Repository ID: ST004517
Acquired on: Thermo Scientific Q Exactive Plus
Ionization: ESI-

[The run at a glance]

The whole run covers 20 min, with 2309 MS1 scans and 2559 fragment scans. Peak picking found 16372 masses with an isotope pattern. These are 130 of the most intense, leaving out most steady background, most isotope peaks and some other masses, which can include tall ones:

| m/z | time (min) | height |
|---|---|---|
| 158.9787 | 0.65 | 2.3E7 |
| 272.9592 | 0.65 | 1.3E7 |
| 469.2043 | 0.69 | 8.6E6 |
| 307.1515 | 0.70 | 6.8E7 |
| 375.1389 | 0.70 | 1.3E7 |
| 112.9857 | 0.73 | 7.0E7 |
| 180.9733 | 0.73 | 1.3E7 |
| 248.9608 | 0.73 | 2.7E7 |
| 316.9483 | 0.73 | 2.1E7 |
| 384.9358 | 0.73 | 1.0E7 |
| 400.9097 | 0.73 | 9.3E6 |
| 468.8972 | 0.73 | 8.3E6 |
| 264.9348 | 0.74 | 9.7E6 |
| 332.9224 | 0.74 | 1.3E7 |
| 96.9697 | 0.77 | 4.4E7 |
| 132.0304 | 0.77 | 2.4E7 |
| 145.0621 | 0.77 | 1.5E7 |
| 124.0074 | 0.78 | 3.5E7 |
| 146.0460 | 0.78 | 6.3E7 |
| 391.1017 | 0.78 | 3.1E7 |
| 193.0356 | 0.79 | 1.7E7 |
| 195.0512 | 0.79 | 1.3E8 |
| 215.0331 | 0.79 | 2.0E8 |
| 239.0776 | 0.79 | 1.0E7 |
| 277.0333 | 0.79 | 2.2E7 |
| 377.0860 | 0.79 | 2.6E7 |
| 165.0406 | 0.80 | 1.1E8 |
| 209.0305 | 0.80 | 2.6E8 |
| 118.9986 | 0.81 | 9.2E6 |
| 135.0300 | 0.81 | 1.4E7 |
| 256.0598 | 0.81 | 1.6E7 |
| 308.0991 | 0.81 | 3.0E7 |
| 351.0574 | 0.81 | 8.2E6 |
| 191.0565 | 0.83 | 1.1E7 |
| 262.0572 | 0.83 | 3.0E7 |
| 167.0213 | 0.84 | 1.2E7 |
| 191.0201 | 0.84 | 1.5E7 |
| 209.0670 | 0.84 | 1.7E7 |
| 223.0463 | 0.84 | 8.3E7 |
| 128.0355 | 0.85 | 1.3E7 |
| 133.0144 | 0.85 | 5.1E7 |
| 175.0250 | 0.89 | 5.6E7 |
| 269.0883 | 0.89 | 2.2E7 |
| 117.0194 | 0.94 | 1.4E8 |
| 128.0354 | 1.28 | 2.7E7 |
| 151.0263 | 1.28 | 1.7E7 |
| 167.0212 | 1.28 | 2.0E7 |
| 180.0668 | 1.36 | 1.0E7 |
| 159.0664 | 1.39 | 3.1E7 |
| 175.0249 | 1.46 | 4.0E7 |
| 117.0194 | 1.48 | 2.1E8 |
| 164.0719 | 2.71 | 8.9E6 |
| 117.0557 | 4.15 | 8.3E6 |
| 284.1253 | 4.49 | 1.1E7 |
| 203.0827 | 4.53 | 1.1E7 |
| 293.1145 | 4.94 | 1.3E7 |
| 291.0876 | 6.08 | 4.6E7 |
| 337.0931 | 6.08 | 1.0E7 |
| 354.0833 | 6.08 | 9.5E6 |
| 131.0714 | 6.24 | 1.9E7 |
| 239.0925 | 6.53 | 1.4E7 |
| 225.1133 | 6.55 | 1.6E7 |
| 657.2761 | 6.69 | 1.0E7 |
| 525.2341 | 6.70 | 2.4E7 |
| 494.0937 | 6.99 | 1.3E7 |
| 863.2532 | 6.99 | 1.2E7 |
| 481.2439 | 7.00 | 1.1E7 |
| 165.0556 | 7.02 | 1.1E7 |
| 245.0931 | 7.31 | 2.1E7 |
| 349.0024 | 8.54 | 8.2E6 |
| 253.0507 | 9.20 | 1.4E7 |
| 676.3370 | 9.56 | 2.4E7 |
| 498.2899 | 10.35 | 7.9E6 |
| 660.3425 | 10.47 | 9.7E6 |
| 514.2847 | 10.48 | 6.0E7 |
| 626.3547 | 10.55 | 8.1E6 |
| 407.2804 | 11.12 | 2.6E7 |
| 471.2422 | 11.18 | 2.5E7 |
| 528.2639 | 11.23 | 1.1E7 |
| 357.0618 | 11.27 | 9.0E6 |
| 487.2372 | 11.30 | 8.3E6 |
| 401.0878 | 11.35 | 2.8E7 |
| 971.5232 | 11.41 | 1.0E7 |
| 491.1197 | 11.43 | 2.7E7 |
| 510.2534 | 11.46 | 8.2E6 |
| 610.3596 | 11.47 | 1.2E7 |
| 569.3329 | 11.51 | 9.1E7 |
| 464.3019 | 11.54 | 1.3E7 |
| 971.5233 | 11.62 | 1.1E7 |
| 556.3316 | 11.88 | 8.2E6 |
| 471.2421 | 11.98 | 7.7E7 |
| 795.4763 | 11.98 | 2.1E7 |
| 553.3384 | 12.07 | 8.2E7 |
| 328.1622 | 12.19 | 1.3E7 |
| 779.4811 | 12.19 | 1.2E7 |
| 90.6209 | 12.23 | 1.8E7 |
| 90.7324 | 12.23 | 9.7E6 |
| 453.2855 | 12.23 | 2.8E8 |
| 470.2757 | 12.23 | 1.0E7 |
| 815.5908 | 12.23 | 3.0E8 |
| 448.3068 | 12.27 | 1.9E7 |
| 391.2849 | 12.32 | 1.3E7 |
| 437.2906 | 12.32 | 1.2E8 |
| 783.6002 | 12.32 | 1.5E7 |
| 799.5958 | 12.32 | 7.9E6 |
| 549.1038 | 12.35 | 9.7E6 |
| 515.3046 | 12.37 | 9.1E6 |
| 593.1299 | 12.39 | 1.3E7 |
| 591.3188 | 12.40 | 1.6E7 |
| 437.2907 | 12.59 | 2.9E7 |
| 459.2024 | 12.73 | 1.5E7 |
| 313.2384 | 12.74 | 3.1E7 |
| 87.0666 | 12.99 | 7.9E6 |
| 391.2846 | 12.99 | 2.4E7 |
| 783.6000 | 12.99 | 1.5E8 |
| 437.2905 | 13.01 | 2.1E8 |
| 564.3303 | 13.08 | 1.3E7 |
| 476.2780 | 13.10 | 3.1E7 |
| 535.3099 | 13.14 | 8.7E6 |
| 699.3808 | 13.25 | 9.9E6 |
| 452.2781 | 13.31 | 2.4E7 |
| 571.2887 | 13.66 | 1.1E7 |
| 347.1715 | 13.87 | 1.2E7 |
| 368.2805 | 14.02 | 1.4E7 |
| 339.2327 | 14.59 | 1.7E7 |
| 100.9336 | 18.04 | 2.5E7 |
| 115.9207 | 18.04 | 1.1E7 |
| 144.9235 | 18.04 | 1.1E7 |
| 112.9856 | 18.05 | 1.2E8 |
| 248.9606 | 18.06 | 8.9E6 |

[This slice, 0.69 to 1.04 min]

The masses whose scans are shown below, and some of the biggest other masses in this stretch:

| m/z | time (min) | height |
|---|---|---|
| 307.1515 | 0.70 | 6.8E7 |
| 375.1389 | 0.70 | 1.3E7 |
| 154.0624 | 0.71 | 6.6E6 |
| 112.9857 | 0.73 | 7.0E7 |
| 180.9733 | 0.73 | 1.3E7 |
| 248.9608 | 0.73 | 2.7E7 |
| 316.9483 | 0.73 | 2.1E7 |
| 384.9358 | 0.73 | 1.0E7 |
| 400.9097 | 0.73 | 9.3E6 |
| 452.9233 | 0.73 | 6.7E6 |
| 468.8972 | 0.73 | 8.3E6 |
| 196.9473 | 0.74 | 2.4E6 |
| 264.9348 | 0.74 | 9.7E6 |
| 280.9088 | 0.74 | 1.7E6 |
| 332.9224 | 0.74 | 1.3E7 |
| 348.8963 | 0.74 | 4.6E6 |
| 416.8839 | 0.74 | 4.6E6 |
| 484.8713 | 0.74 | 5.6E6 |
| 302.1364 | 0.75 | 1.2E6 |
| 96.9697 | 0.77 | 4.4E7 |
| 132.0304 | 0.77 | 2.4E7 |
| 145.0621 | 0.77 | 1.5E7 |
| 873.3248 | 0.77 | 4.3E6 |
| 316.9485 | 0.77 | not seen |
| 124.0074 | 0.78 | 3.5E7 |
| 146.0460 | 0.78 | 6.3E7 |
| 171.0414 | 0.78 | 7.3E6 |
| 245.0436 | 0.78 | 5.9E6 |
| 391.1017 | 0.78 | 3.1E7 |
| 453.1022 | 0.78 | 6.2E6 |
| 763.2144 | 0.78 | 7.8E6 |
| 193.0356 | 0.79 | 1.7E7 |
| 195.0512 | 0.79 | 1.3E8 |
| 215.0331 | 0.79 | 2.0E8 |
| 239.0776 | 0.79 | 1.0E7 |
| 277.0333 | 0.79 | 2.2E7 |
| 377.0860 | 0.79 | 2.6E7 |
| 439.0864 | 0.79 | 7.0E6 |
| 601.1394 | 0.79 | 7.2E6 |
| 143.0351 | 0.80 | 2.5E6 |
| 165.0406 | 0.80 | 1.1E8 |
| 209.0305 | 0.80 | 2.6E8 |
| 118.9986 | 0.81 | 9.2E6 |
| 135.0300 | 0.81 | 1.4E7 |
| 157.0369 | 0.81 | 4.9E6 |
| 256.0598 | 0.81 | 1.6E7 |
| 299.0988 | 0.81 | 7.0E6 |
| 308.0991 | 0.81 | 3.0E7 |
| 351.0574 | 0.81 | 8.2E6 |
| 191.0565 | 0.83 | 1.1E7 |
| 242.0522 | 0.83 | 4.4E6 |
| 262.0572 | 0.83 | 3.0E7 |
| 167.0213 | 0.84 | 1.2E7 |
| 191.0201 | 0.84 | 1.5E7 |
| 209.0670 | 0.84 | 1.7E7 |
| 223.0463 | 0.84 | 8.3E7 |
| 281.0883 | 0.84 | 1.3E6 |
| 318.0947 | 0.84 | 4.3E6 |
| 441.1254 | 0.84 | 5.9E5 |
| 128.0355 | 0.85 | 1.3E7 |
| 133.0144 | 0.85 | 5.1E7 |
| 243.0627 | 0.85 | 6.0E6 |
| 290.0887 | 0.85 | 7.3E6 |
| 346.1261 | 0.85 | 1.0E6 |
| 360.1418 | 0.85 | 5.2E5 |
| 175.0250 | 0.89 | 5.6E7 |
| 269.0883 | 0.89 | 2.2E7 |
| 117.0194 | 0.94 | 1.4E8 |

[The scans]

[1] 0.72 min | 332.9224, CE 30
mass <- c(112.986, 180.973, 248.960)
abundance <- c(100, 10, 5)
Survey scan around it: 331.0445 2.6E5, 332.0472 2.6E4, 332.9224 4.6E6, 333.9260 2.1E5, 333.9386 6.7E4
Likely inorganic or metal-containing ion. Estimated probability 0.80.

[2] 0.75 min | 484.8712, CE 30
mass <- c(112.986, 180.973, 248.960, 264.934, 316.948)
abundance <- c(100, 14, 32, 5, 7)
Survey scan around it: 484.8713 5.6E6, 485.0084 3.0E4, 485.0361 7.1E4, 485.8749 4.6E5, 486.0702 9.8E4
Likely salt cluster ion: C7H7O14Na4K2-. Estimated probability 0.78.

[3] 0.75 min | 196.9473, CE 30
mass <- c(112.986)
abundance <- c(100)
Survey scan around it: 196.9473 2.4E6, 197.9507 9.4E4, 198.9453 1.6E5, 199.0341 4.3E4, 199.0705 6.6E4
Likely inorganic or metal-containing ion. Estimated probability 0.65.

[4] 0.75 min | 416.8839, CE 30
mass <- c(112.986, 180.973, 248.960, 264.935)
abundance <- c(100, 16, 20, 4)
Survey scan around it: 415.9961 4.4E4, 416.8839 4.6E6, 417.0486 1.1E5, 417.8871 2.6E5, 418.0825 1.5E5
Likely salt cluster ion: C6H6O12Na3K2-. Estimated probability 0.88.

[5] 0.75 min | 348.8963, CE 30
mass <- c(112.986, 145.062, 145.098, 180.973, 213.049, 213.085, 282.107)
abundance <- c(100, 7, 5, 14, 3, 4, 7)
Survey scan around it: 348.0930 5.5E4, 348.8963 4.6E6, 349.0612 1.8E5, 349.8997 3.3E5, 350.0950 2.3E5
Likely salt cluster ion: C5H3O8F3NaK2-. Estimated probability 0.83.

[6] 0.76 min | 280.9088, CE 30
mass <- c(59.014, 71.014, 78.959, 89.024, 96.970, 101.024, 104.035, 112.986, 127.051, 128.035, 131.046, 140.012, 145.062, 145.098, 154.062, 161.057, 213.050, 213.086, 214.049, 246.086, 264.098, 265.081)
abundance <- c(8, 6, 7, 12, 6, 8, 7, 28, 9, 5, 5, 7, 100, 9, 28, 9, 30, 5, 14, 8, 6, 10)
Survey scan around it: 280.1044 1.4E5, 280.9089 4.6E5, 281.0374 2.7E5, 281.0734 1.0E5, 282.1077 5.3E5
Likely salt cluster ion: C4H4O8NaK2-. This scan alone may not settle the call. Estimated probability 0.92. The spectrum may be mixed.

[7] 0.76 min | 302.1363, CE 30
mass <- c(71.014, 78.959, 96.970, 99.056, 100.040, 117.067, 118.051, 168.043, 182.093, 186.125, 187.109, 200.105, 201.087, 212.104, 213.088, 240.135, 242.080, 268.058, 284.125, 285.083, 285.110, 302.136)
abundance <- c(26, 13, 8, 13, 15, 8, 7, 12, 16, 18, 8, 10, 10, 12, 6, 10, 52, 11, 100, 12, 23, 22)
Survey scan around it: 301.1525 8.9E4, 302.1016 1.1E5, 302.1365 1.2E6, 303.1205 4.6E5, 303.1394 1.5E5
C12H20N3O6-; most likely C12H21N3O6 as [M-H]-. No structure assigned. Estimated probability 0.83.
Peaks:
- 302.136: C12H20N3O6- (precursor)
- 284.125: C12H18N3O5- (loss of H2O)
- 242.080: C11H14O6-•
- 240.135: C11H18N3O3- (loss of CH2O3)
- 213.088: C9H13N2O4- (loss of C3H7NO2)
- 212.104: C9H14N3O3- (loss of C3H6O3)
- 201.087: C8H13N2O4-
- 200.105: C8H14N3O3-
- 187.109: C8H15N2O3-
- 186.125: C8H16N3O2-
- 182.093: C8H12N3O2-
- 168.043: C8H8O4-•
- 118.051: C4H8NO3-
- 117.067: C4H9N2O2-
- 100.040: C4H6NO2-
- 99.056: C4H7N2O-
- 71.014: C3H3O2-
Ranked candidates for C12H21N3O6 [M-H]-:
- 0.53 Nicotianamine, NC(CCNC(CCN1CCC1C(=O)O)C(=O)O)C(=O)O
- 0.47 other

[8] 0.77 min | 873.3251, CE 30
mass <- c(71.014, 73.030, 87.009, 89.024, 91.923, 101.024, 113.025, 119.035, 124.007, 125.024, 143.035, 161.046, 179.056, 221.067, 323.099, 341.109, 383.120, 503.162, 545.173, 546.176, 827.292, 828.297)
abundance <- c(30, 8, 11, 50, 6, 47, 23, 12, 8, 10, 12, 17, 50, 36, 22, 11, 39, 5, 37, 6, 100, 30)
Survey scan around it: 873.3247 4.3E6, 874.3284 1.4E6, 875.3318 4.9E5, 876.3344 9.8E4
Not annotated.

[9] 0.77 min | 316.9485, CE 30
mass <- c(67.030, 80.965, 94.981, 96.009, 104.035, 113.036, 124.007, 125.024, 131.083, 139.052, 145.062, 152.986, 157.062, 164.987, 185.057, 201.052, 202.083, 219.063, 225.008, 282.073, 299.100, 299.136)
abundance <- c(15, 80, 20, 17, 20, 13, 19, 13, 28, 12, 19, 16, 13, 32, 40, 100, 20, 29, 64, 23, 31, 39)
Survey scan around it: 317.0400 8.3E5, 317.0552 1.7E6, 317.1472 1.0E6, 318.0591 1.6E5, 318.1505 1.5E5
No annotation.

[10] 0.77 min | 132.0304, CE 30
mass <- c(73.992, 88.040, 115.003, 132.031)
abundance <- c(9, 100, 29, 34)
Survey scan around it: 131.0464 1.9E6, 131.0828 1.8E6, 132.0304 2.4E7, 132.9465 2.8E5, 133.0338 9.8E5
[M-H]- of C4H7NO4; a weak lead is Aspartic acid, NC(CC(=O)O)C(=O)O or something close to it. Estimated probability 0.52.
Peaks:
- 132.031: C4H6NO4- (precursor)
- 115.003: C4H3O4- (loss of NH3)
- 88.040: C3H6NO2- (loss of CO2)
Ranked candidates for C4H7NO4 [M-H]-:
- 0.48 Aspartic acid, NC(CC(=O)O)C(=O)O
- 0.10 Iminodiacetic acid, O=C(O)CNCC(=O)O
- 0.42 other

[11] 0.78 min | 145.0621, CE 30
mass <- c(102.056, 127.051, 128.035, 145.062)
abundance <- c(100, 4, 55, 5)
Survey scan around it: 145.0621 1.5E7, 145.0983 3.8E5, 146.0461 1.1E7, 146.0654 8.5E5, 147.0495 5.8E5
Likely Glutamine, NC(=O)CCC(N)C(=O)O (C5H10N2O3, [M-H]-). Estimated probability 0.83. Class: Carboxylic acids and derivatives.
Peaks:
- 145.062: C5H9N2O3- (precursor)
- 128.035: C5H6NO3- (loss of NH3)
- 102.056: C4H8NO2- (loss of HNCO)
Ranked candidates for C5H10N2O3 [M-H]-:
- 0.83 Glutamine, NC(=O)CCC(N)C(=O)O
- 0.17 other

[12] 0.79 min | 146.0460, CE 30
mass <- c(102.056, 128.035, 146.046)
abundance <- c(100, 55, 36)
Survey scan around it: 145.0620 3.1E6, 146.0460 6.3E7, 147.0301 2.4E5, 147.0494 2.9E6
C5H9NO4, seen as [M-H]-; assigned to glutamic acid, NC(CCC(=O)O)C(=O)O. Estimated probability 0.96. Class: Carboxylic acids and derivatives.
Peaks:
- 146.046: C5H8NO4- (precursor)
- 128.035: C5H6NO3- (loss of H2O)
- 102.056: C4H8NO2- (loss of CO2)
Ranked candidates for C5H9NO4 [M-H]-:
- 0.96 glutamic acid, NC(CCC(=O)O)C(=O)O
- 0.04 other

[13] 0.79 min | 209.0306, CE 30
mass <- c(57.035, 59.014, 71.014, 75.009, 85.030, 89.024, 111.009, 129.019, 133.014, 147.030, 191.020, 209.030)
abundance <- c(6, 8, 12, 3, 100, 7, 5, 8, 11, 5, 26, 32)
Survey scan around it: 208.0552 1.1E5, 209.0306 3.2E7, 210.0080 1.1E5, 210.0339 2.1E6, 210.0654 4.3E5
[M-H]-, C6H10O8, O=C(O)C(O)C(O)C(O)C(O)C(=O)O, Mucic acid [level 2]. Belongs to Organooxygen compounds.
Peaks:
- 209.030: C6H9O8- (precursor)
- 191.020: C6H7O7- (loss of H2O)
- 147.030: C5H7O5- (loss of CH2O3)
- 133.014: C4H5O5- (loss of C2H4O3)
- 129.019: C5H5O4- (loss of CH4O4)
- 89.024: C3H5O3-
- 85.030: C4H5O2-
- 75.009: C2H3O3-
- 71.014: C3H3O2-
- 59.014: C2H3O2- acetate or sugar cross-ring ion
- 57.035: C3H5O-

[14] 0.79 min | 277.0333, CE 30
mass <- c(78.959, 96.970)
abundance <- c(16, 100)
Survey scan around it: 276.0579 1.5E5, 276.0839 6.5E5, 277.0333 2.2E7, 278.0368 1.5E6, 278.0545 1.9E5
Composition C6H14O10P-; not identified further. Estimated probability 0.96. Class: Organic phosphoric acids and derivatives.
Peaks:
- 96.970: H2O4P-
- 78.959: O3P-

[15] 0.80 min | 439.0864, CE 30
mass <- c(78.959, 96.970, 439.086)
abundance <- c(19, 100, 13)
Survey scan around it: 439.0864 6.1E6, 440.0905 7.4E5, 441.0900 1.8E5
Ion formula probably C12H24O15P-. Estimated probability 0.88. Class: Organooxygen compounds.
Peaks:
- 439.086: C12H24O15P- (precursor)
- 96.970: H2O4P-
- 78.959: O3P-
Ranked candidates:
- 0.12 O=P(O)(O)OC1C(CO)OC(OC(CO)C(O)C(O)CO)C(O)C1O as [M+HCOO]-
- 0.06 O=P(O)(O)OCC(OC1OC(CO)C(O)C(O)C1O)C(O)C(O)CO as [M+HCOO]-
- 0.03 O=C(OCC(O)C(O)C(O)C(O)CO)C(OP(=O)(O)O)C(O)C(O)C(O)CO as [M-H]-
- 0.79 other

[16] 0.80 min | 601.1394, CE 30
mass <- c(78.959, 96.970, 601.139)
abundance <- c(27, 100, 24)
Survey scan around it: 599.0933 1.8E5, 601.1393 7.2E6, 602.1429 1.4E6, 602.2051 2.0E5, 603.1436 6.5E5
Candidate ion formulas, none certain: C18H34O20P- 0.85; C29H31O10P2- 0.09. The first would be C18H35O20P as [M-H]-. Assuming C18H34O20P-: peaks explained: 96.970 H2O4P-, 78.959 O3P-.

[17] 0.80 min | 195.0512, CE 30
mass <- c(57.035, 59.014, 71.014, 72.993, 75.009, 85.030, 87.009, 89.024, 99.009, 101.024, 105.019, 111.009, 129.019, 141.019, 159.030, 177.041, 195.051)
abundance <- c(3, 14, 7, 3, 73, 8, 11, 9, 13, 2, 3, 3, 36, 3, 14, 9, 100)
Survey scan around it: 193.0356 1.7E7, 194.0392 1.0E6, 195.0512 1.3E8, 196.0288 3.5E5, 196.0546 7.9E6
[M-H]- of C6H12O7. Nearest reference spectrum Gluconic acid, O=C(O)C(O)C(O)C(O)C(O)CO; the fit is partial, so an isomer is as likely. Isomers are not excluded. Belongs to Organooxygen compounds.
Peaks:
- 195.051: C6H11O7- (precursor)
- 177.041: C6H9O6- (loss of H2O)
- 159.030: C6H7O5- (loss of 2 H2O)
- 141.019: C6H5O4- (loss of 3 H2O)
- 129.019: C5H5O4-
- 111.009: C5H3O3-
- 101.024: C4H5O3- (loss of C2H6O4)
- 99.009: C4H3O3-
- 89.024: C3H5O3-
- 87.009: C3H3O3-
- 85.030: C4H5O2-
- 75.009: C2H3O3-
- 72.993: C2HO3-
- 71.014: C3H3O2-
- 59.014: C2H3O2-
- 57.035: C3H5O-

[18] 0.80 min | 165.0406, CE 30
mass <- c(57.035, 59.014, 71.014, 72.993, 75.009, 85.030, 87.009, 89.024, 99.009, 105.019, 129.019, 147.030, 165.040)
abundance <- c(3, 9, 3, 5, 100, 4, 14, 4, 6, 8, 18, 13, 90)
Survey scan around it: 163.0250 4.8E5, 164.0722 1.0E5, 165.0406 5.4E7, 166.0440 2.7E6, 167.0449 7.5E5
Likely Xylonic acid, O=C(O)C(O)C(O)C(O)CO (C5H10O6, [M-H]-). Estimated probability 0.79. Class: Organooxygen compounds.
Peaks:
- 165.040: C5H9O6- (precursor)
- 147.030: C5H7O5- (loss of H2O)
- 129.019: C5H5O4- (loss of 2 H2O)
- 105.019: C3H5O4- (loss of C2H4O2)
- 99.009: C4H3O3-
- 87.009: C3H3O3- (loss of C2H6O3)
- 75.009: C2H3O3- (loss of C3H6O3)
- 72.993: C2HO3- (loss of C3H8O3)
- 59.014: C2H3O2- acetate or sugar cross-ring ion
Ranked candidates for C5H10O6 [M-H]-:
- 0.79 Xylonic acid, O=C(O)C(O)C(O)C(O)CO
- 0.21 other

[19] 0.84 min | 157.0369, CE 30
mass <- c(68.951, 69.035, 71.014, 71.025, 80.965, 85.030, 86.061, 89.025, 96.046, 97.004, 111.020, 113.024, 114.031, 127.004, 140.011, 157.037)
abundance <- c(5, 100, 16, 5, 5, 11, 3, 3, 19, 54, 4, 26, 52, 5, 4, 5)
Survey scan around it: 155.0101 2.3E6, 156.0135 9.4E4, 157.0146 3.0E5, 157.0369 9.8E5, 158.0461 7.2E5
Ion formula probably C4H5N4O3-. This spectrum alone may not be enough to confirm it.

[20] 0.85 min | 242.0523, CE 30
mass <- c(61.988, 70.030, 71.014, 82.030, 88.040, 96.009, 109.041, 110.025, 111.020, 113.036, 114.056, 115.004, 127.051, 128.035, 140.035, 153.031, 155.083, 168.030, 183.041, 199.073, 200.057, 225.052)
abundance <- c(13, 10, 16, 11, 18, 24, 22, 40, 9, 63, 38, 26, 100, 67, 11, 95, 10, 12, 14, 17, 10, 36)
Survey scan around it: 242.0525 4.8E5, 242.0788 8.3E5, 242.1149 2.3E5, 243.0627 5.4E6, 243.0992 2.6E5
Not annotated. The spectrum may be mixed.

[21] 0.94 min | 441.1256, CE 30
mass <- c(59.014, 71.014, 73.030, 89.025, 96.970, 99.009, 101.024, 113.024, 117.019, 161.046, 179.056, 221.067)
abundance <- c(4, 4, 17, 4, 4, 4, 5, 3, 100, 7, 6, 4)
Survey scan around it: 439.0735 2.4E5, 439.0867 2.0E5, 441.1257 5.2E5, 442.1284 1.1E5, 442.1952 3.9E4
Composition C16H25O14-; not identified further. Estimated probability 0.98.
Peaks:
- 221.067: C8H13O7-
- 179.056: C6H11O6-
- 161.046: C6H9O5-
- 117.019: C4H5O4-
- 101.024: C4H5O3-
- 99.009: C4H3O3-
- 73.030: C3H5O2-
- 71.014: C3H3O2-

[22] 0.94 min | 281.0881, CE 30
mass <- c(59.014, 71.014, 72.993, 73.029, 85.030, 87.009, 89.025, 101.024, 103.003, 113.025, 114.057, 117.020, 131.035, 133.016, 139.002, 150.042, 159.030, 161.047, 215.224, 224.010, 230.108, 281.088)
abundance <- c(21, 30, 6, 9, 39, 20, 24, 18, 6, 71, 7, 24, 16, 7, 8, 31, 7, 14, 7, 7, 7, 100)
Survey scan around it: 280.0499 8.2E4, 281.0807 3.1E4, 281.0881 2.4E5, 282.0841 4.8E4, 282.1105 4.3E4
Composition C10H17O9-; not identified further. Estimated probability 0.95.
Peaks:
- 281.088: C10H17O9- (precursor)
- 159.030: C6H7O5-
- 131.035: C5H7O4-
- 117.020: C4H5O4-
- 113.025: C5H5O3-
- 103.003: C3H3O4-
- 101.024: C4H5O3-
- 89.025: C3H5O3-
- 87.009: C3H3O3-
- 85.030: C4H5O2-
- 73.029: C3H5O2-
- 72.993: C2HO3-
- 71.014: C3H3O2-
- 59.014: C2H3O2-

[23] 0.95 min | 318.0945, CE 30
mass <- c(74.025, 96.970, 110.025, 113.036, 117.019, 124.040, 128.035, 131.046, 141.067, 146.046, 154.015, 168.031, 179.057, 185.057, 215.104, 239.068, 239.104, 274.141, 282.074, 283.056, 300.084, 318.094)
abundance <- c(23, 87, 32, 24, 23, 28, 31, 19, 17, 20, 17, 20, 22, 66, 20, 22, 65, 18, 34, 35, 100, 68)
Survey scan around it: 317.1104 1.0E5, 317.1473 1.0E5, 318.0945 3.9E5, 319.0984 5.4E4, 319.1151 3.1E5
Composition C11H16N3O8-; not identified further. Estimated probability 0.99.
Peaks:
- 318.094: C11H16N3O8- (precursor)
- 300.084: C11H14N3O7- (loss of H2O)
- 282.074: C11H12N3O6- (loss of 2 H2O)
- 239.068: C10H11N2O5- (loss of CH5NO3)
- 215.104: C9H15N2O4-
- 185.057: C7H9N2O4-
- 179.057: C6H11O6-
- 168.031: C7H6NO4-
- 154.015: C6H4NO4-
- 146.046: C5H8NO4-
- 141.067: C6H9N2O2-
- 131.046: C4H7N2O3-
- 128.035: C5H6NO3-
- 124.040: C6H6NO2-
- 117.019: C4H5O4-
- 113.036: C4H5N2O2-
- 110.025: C5H4NO2-
- 74.025: C2H4NO2-

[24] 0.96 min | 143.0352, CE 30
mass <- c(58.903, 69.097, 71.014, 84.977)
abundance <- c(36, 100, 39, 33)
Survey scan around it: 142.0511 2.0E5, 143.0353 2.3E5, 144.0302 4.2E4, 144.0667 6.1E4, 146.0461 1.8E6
Composition C6H7O4-; not identified further. Much of the strong signal is not assigned to this ion.

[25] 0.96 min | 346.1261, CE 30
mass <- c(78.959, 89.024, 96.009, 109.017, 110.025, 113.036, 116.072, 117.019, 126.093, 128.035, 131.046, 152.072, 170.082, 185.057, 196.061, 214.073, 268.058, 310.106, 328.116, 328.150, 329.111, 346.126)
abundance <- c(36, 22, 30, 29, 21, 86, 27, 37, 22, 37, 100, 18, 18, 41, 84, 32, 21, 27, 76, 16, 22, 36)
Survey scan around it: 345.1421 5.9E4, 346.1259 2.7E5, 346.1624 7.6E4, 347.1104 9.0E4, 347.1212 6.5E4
Composition C13H20N3O8-; not identified further. Estimated probability 1.00.
Peaks:
- 346.126: C13H20N3O8- (precursor)
- 328.116: C13H18N3O7- (loss of H2O)
- 268.058: C10H10N3O6-
- 214.073: C9H12NO5-
- 196.061: C9H10NO4-
- 185.057: C7H9N2O4-
- 170.082: C8H12NO3-
- 152.072: C8H10NO2-
- 131.046: C4H7N2O3-
- 128.035: C5H6NO3-
- 126.093: C7H12NO-
- 117.019: C4H5O4-
- 116.072: C5H10NO2-
- 113.036: C4H5N2O2-
- 110.025: C5H4NO2-
- 109.017: C5H3NO2-•
- 96.009: C4H2NO2-
- 89.024: C3H5O3-

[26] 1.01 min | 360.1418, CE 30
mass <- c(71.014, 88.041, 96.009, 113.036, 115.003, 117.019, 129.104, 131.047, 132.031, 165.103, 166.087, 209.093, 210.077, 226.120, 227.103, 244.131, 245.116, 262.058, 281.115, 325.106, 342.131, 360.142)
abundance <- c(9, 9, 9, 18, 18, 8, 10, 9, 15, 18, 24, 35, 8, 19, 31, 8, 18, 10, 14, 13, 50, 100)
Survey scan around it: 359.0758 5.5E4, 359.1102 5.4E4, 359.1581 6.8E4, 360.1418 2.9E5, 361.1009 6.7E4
C14H22N3O8-; most likely C14H23N3O8 as [M-H]-. No structure assigned. Estimated probability 0.99. Class: Polypeptides.
Peaks:
- 360.142: C14H22N3O8- (precursor)
- 342.131: C14H20N3O7- (loss of H2O)
- 262.058: C9H12NO8- (loss of C5H10N2)
- 227.103: C10H15N2O4-
- 226.120: C10H16N3O3-
- 210.077: C10H12NO4-
- 209.093: C10H13N2O3-
- 166.087: C9H12NO2-
- 165.103: C9H13N2O-
- 132.031: C4H6NO4-
- 131.047: C4H7N2O3-
- 129.104: C6H13N2O-
- 117.019: C4H5O4-
- 115.003: C4H3O4-
- 113.036: C4H5N2O2-
- 96.009: C4H2NO2-
- 88.041: C3H6NO2-
- 71.014: C3H3O2-

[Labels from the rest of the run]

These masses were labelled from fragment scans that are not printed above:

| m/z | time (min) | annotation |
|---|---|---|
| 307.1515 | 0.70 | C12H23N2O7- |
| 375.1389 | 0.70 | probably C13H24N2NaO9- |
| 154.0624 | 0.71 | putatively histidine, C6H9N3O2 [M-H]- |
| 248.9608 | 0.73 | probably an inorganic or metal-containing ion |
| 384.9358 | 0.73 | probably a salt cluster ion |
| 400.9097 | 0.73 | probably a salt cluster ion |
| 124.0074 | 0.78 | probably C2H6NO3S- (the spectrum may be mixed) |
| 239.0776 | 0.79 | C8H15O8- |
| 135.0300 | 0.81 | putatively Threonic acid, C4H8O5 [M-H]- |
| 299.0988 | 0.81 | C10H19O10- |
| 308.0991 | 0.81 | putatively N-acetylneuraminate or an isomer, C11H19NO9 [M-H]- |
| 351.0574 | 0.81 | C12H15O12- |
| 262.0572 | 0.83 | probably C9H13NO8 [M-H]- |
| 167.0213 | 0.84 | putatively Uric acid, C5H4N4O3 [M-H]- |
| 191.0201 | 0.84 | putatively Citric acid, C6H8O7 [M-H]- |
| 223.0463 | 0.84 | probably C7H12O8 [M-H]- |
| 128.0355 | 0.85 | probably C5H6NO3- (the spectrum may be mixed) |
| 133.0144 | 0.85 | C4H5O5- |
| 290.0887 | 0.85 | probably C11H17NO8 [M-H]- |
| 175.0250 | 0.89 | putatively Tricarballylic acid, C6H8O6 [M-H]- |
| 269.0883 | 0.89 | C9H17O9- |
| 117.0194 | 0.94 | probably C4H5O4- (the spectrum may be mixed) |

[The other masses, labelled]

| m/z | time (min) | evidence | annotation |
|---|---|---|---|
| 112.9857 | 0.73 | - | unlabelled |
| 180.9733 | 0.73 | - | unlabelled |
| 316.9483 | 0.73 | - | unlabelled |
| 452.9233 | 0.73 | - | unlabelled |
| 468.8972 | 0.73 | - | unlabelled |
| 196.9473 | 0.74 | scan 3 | probably an inorganic or metal-containing ion |
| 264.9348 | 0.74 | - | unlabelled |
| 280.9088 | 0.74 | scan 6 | probably a salt cluster ion |
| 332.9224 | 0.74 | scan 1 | probably an inorganic or metal-containing ion |
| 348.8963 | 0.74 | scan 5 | probably a salt cluster ion |
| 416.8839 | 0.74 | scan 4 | probably a salt cluster ion |
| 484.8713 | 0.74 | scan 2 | probably a salt cluster ion |
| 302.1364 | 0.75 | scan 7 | probably C12H21N3O6 [M-H]- |
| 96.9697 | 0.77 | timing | probably an in-source fragment of the molecule that gives 277.0333 (C6H14O10P-) |
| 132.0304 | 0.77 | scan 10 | tentatively Aspartic acid or an isomer, C4H7NO4 [M-H]- |
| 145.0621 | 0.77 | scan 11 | likely Glutamine, C5H10N2O3 [M-H]- |
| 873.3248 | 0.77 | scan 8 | unlabelled |
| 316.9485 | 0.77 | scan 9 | unlabelled |
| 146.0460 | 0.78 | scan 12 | glutamic acid, C5H9NO4 [M-H]- |
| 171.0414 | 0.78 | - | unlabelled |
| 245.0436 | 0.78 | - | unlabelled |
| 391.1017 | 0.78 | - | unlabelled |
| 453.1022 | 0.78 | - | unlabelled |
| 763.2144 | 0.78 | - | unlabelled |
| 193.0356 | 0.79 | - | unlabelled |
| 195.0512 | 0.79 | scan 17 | tentatively Gluconic acid or an isomer, C6H12O7 [M-H]- |
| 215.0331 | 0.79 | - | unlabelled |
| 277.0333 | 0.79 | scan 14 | C6H14O10P- |
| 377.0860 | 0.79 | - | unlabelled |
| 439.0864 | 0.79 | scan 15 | tentatively C12H24O15P- |
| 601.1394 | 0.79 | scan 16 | unlabelled |
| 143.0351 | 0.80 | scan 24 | probably C6H7O4- (the spectrum may be mixed) |
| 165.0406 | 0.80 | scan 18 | likely Xylonic acid, C5H10O6 [M-H]- |
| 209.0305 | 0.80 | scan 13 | putatively Mucic acid, C6H10O8 [M-H]- |
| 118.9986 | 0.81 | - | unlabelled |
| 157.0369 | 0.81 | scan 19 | tentatively C4H5N4O3- |
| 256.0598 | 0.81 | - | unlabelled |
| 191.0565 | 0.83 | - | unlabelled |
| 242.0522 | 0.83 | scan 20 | unlabelled |
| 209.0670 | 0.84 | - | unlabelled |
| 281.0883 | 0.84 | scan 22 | C10H17O9- |
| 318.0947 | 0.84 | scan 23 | C11H16N3O8- |
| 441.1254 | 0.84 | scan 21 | C16H25O14- |
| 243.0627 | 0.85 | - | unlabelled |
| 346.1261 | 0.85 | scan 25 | C13H20N3O8- |
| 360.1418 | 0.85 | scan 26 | probably C14H23N3O8 [M-H]- |